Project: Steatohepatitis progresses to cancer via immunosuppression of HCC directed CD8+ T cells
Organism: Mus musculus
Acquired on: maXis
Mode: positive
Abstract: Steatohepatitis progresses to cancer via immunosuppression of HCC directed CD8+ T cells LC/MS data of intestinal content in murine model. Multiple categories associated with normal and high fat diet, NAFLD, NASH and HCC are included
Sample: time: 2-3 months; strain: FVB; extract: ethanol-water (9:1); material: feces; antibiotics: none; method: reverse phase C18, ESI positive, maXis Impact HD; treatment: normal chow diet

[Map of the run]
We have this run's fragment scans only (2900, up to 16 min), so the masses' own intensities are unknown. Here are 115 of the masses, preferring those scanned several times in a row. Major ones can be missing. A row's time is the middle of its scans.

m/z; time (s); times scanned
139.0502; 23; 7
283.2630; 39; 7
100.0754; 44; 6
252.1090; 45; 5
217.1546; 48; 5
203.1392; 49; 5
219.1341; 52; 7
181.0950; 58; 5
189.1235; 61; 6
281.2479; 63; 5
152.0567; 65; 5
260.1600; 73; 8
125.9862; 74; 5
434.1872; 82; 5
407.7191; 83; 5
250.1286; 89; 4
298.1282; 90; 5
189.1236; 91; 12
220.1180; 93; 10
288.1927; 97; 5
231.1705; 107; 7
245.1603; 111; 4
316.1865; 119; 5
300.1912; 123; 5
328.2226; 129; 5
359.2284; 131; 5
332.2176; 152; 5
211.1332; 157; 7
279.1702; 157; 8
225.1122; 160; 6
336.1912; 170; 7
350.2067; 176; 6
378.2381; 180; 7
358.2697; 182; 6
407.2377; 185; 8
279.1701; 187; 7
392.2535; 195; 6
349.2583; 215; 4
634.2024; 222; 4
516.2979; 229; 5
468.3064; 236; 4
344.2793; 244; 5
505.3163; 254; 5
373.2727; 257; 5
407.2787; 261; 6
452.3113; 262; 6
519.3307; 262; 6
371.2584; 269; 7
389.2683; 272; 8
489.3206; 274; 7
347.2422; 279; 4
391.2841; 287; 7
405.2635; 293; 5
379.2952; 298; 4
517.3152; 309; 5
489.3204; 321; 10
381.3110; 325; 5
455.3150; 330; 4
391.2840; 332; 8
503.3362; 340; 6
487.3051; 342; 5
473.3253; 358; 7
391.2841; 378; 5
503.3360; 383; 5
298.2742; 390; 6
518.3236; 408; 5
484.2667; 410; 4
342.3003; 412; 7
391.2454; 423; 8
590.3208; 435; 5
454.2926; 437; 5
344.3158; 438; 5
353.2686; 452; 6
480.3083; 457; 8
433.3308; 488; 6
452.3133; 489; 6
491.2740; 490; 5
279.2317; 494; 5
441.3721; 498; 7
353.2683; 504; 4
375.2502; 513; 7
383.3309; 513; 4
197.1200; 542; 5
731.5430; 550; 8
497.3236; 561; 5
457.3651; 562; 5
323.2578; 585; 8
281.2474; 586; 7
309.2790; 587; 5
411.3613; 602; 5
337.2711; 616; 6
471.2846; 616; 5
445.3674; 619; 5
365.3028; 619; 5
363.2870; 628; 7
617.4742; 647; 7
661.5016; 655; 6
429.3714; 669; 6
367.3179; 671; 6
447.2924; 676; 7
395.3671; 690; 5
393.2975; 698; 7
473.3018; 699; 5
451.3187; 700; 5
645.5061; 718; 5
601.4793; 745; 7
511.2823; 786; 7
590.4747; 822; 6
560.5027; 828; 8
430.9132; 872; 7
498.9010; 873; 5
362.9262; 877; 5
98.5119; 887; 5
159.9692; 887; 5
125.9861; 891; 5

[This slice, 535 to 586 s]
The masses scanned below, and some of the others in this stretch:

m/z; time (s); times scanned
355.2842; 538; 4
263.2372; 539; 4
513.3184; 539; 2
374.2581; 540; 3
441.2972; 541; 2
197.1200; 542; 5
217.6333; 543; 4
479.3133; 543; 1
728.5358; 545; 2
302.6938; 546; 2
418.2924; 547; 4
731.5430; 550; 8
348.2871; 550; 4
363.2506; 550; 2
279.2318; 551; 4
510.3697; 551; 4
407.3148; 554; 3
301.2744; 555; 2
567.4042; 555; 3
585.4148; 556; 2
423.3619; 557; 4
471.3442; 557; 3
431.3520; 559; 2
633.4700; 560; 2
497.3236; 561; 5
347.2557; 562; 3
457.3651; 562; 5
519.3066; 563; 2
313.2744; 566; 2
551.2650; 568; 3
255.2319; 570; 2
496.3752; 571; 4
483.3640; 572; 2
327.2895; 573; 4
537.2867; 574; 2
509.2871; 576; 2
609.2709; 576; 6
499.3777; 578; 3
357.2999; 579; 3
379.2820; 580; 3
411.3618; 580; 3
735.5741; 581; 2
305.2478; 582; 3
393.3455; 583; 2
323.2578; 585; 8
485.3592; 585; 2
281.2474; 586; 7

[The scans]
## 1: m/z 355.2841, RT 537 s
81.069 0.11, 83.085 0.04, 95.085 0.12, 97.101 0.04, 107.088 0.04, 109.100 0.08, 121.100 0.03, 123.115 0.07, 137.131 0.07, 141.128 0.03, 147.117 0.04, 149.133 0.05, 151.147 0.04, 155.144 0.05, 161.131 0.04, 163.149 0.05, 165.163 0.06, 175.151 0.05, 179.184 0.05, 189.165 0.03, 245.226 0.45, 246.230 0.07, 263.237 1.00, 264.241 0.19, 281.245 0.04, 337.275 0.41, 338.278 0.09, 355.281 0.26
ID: Peaks explained: 263.237 C18H31O+, 245.226 C18H29+. [M+H]+ of MG 18:2, C21H38O4; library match, given at the level the spectrum supports.

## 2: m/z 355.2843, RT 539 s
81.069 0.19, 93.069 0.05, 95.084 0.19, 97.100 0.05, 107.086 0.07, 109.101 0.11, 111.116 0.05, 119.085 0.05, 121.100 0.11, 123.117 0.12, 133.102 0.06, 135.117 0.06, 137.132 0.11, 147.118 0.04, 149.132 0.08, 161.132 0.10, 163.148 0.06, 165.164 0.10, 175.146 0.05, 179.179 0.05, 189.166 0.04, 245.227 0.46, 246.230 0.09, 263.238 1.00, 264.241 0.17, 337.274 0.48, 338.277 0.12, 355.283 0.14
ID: Losses: H2O (water) to 337.274. C21H38O4, seen as [M+H]+: MG 18:2. Double-bond position and branching are not determined.

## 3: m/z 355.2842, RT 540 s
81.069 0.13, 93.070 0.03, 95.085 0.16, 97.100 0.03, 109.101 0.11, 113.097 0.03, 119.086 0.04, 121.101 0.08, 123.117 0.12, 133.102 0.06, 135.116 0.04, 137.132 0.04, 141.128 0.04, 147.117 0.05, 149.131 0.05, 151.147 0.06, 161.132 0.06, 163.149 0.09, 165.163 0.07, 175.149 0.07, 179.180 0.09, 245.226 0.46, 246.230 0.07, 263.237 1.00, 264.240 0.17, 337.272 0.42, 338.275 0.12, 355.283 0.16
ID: The precursor loses H2O (water) to 337.272. [M+H]+ of MG 18:2, C21H38O4; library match, given at the level the spectrum supports. Class: monoacylglycerol.

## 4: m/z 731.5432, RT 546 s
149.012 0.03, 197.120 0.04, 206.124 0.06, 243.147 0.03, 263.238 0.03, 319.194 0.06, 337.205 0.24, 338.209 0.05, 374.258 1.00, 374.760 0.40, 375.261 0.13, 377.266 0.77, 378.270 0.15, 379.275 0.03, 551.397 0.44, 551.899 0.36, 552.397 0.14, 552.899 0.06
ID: Peaks explained: 551.397 C32H55O7+, 377.266 C21H38NaO4+. The ion is C42H76NaO8+. Estimated probability 0.90.

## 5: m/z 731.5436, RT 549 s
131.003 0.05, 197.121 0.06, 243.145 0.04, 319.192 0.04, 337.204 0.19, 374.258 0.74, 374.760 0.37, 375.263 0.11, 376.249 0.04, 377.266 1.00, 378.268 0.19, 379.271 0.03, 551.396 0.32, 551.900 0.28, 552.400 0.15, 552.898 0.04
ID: Fragment formulas: 551.396 C32H55O7+, 377.266 C21H38NaO4+. The ion is C42H76NaO8+. Estimated probability 0.90.

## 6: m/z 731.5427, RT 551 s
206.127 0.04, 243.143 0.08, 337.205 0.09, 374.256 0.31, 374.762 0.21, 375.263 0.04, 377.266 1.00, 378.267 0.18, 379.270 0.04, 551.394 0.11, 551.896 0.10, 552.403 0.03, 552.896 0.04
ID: Assigned product ions: 551.394 C32H55O7+, 377.266 C21H38NaO4+. The ion is C42H76NaO8+. Estimated probability 0.99.

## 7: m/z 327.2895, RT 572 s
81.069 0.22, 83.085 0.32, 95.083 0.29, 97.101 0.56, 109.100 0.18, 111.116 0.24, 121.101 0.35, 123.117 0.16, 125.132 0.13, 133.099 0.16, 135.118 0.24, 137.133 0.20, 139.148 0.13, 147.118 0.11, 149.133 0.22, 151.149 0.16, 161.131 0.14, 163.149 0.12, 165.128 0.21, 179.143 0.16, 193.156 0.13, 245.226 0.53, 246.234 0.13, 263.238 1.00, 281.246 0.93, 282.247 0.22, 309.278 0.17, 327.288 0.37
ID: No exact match. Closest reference: FA 18:2 ethyl ester ([M+H]+ 309.2788), shifted by +18.0106 (+H2O). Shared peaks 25, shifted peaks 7. Ion formula C20H39O3+. Treat the relationship as a lead only.

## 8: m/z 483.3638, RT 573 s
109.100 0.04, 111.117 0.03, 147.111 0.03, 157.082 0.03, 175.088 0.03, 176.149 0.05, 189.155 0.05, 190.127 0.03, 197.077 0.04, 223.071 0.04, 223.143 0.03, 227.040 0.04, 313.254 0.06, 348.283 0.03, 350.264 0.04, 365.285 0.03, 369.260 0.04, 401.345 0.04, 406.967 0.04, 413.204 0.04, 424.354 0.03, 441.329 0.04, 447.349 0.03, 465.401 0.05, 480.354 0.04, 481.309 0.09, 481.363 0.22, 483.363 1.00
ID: By mass alone: 111.117 C8H15+. No confident formula. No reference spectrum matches.

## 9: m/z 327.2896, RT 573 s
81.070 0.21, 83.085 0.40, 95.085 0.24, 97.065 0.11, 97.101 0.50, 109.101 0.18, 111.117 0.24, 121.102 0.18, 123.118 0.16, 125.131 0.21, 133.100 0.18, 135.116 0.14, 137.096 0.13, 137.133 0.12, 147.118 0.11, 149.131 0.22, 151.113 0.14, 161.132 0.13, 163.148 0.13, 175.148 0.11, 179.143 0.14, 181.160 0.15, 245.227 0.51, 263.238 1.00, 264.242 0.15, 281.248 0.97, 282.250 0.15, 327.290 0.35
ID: Assigned ions: 281.248 C18H33O2+, 263.238 C18H31O+. The ion is C20H39O3+. Estimated probability 0.94. Class: Fatty Acyls.

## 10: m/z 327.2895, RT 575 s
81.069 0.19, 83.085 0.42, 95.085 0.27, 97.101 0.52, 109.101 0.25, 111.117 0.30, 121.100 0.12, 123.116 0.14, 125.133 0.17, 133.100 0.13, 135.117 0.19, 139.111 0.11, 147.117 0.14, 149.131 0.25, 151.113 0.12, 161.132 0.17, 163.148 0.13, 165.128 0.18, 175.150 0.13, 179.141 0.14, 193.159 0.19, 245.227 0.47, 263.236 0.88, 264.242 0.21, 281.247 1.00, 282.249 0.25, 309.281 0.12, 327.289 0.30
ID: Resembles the [M+H]+ spectrum of FA 18:2 ethyl ester (m/z 309.2788); the precursor differs by +H2O. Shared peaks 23, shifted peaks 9. Ion formula C20H39O3+. Suggests water added: a hydrated form, or a less dehydrated ion of the same compound. The link is tentative.

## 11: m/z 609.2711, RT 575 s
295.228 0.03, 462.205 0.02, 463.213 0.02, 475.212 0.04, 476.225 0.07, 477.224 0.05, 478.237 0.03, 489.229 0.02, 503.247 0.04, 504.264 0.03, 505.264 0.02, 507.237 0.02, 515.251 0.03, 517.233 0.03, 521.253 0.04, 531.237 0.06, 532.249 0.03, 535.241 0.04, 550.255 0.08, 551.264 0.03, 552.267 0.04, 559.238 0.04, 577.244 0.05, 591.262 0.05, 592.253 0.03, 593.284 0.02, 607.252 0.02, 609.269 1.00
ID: Assigned product ions: 577.244 C34H33N4O5+, 531.237 C33H31N4O3+. The ion is C35H37N4O6+. Estimated probability 0.92. Class: Tetrapyrroles and derivatives.

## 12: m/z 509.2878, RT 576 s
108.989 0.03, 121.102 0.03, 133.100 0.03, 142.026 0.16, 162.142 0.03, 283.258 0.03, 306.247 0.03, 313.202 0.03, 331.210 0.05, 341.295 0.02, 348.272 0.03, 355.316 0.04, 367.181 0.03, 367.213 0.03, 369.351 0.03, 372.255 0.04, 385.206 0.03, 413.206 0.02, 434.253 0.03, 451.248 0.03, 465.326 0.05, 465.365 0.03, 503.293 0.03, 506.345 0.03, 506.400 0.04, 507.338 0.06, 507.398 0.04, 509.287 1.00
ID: The ion is C29H42NaO6+. This ion alone may not settle the call.

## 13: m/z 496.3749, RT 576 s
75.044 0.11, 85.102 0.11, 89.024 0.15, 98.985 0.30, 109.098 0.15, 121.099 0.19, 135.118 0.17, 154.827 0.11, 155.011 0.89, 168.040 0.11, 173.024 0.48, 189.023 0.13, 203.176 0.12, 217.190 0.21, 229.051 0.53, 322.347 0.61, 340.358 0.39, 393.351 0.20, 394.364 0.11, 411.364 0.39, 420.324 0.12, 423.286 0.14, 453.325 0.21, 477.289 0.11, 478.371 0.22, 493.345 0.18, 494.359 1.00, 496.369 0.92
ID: By mass alone: 168.040 C6H6N3O3+, 89.024 C3H5O3+, 85.102 C6H13+, 75.044 C3H7O2+. No confident formula. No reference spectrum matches.

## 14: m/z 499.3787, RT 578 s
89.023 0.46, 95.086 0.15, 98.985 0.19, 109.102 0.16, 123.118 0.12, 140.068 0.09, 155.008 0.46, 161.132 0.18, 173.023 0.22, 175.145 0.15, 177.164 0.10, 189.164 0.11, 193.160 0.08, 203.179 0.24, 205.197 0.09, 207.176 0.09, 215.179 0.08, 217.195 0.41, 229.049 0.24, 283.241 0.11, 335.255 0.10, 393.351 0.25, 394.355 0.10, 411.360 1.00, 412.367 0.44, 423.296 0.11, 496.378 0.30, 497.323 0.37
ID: The ion is C32H51O4+. This scan alone may not settle the call.

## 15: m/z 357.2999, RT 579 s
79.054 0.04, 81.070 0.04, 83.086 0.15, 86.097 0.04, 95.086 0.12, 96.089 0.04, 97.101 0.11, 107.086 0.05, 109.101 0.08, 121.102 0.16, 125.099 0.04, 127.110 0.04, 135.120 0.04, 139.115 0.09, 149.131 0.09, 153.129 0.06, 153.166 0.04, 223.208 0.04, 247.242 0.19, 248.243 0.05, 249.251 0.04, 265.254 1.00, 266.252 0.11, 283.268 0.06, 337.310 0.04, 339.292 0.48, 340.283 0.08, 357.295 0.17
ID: Fragment formulas: 247.242 C18H31+, 83.086 C6H11+. The ion is C21H41O4+.

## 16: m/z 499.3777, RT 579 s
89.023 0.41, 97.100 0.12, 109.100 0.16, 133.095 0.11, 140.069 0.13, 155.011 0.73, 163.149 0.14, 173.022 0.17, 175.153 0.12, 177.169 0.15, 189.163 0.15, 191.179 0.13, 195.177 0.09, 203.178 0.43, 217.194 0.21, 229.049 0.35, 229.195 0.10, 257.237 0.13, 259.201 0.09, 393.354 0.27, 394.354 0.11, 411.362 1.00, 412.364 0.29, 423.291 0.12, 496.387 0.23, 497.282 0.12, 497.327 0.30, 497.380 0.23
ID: Fragment formulas: 411.362 C29H47O+, 217.194 C16H25+, 89.023 C3H5O3+. Tentative composition C32H51O4+.

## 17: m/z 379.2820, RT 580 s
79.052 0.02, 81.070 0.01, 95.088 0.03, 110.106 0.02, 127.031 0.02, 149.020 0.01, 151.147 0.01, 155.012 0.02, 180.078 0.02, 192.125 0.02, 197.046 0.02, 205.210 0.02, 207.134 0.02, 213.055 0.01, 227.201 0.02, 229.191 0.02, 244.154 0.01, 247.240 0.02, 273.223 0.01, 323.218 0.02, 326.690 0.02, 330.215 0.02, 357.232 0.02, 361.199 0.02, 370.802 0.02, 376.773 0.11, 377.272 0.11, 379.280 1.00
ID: Precursor loses C4H8 to 323.218, C5H8O4 to 247.240. Tentative composition C21H40NaO4+. This scan alone may not settle the call.

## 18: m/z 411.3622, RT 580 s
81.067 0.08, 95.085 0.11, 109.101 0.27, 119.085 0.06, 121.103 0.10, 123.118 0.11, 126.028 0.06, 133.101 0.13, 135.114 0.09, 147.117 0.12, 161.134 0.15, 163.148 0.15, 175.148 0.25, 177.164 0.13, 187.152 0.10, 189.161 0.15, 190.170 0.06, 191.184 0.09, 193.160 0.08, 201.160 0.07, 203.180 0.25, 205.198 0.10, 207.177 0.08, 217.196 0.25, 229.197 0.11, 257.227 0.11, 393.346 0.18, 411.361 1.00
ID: The ion is C29H47O+. This scan alone may not settle the call.

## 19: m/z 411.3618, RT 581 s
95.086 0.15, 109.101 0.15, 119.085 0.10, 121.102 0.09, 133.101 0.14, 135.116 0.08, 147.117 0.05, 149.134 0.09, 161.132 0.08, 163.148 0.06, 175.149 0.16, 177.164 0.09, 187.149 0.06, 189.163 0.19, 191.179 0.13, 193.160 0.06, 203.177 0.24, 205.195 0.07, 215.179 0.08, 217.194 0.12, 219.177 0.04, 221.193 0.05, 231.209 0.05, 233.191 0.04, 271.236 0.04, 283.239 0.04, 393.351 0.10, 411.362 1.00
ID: Precursor loses H2O to 393.351. Fragments: 189.163 C14H21+, 175.149 C13H19+. C29H47O+; most likely C29H46O as [M+H]+. No structure assigned. Estimated probability 0.84. Class: Prenol lipids.
Structure candidates for C29H46O [M+H]+, most likely first: CC1(C)CCC2CCC3(C)C(=CCC4C5(C)CCC(=O)C(C)(C)C5CCC43C)C2C1, p=0.29 | CC1CCC2(C)CCC3(C)C(=CCC4C5(C)CCC(=O)C(C)C5CCC43C)C2C1C, p=0.03 | none of these, p=0.68

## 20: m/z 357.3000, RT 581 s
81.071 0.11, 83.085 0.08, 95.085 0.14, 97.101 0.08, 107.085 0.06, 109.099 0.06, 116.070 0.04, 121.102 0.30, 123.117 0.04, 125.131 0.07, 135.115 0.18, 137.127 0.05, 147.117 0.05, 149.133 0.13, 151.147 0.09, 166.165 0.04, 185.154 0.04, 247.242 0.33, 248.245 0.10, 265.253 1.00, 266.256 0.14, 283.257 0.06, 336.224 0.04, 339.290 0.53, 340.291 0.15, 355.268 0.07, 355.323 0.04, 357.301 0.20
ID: C21H40O4, [M+H]+: MG 18:1 or an isomer (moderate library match).

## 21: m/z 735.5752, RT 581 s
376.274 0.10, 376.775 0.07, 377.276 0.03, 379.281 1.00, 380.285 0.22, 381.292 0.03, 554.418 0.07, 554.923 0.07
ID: Elutes with scan 20, and together they fit one molecule, C21H40O4, as [M+H]+ there and [2M+Na]+ here. The ion is then C42H80NaO8+.

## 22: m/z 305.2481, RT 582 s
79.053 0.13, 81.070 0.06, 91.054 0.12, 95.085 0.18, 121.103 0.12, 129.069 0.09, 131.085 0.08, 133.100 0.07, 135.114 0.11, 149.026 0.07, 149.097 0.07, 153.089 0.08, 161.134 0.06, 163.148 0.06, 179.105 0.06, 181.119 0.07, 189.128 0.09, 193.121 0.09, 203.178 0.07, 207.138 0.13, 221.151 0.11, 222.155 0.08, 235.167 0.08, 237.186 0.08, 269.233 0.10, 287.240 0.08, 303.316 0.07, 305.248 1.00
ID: Precursor loses C5H8 to 237.186. Assigned ions: 95.085 C7H11+, 79.053 C6H7+. The ion is C20H33O2+.

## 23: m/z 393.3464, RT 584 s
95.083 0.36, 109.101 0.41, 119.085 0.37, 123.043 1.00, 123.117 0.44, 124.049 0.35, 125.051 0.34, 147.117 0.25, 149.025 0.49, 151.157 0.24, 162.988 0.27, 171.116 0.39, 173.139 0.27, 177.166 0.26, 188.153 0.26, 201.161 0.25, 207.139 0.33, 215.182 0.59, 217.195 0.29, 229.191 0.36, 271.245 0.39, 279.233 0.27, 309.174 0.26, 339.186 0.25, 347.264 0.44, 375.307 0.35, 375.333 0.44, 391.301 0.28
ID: By mass alone: 173.139 C7H17N4O+, 171.116 C13H15+, 123.117 C9H15+, 119.085 C9H11+, 109.101 C8H13+. No confident formula. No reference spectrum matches.

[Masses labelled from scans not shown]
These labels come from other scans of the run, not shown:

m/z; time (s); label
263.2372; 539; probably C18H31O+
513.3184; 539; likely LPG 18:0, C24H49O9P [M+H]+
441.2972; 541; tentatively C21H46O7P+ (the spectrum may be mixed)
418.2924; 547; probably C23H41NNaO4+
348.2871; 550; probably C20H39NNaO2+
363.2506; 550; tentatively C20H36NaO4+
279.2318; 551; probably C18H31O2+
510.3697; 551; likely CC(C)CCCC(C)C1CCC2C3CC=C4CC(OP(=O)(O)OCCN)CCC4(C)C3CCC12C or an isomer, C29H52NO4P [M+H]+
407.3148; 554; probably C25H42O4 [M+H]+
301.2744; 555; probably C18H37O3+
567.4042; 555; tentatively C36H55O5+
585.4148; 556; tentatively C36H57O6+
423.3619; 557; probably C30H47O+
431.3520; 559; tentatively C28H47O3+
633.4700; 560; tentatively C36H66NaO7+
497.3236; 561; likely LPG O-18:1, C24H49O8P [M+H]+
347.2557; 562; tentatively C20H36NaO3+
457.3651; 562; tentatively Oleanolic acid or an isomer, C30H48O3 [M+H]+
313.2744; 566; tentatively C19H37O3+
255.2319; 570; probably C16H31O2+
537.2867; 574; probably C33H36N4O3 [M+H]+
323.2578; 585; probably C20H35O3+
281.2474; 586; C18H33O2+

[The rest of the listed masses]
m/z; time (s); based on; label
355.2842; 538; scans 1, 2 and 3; putatively MG 18:2, C21H38O4 [M+H]+
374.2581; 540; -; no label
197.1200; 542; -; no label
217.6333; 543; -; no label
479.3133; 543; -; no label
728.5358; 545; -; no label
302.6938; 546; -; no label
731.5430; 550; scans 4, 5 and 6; C42H76NaO8+
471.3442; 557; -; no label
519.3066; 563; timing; probably [M+Na]+ of the molecule that gives 497.3236 (likely LPG O-18:1)
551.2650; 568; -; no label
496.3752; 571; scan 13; no label
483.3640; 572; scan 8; no label
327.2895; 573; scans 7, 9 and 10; C20H39O3+
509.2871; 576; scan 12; probably C29H42NaO6+
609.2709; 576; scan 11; C35H37N4O6+
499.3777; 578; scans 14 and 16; probably C32H51O4+
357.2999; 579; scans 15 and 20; tentatively MG 18:1 or an isomer, C21H40O4 [M+H]+
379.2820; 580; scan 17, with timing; probably [M+Na]+ of the molecule that gives 357.2999 (tentatively MG 18:1 or an isomer)
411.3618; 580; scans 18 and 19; probably C29H46O [M+H]+
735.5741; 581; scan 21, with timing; probably [2M+Na]+ of the molecule that gives 357.2999 (tentatively MG 18:1 or an isomer)
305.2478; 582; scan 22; probably C20H33O2+
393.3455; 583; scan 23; no label
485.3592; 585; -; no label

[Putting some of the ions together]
- At 561 s, 2 masses probably come from one molecule, likely LPG O-18:1 (C24H49O8P): 497.3236 [M+H]+ and 519.3066 [M+Na]+.
- At 579 s, 3 masses probably come from one molecule, tentatively MG 18:1 or an isomer (C21H40O4): 357.2999 [M+H]+, 379.2820 [M+Na]+ and 735.5741 [2M+Na]+.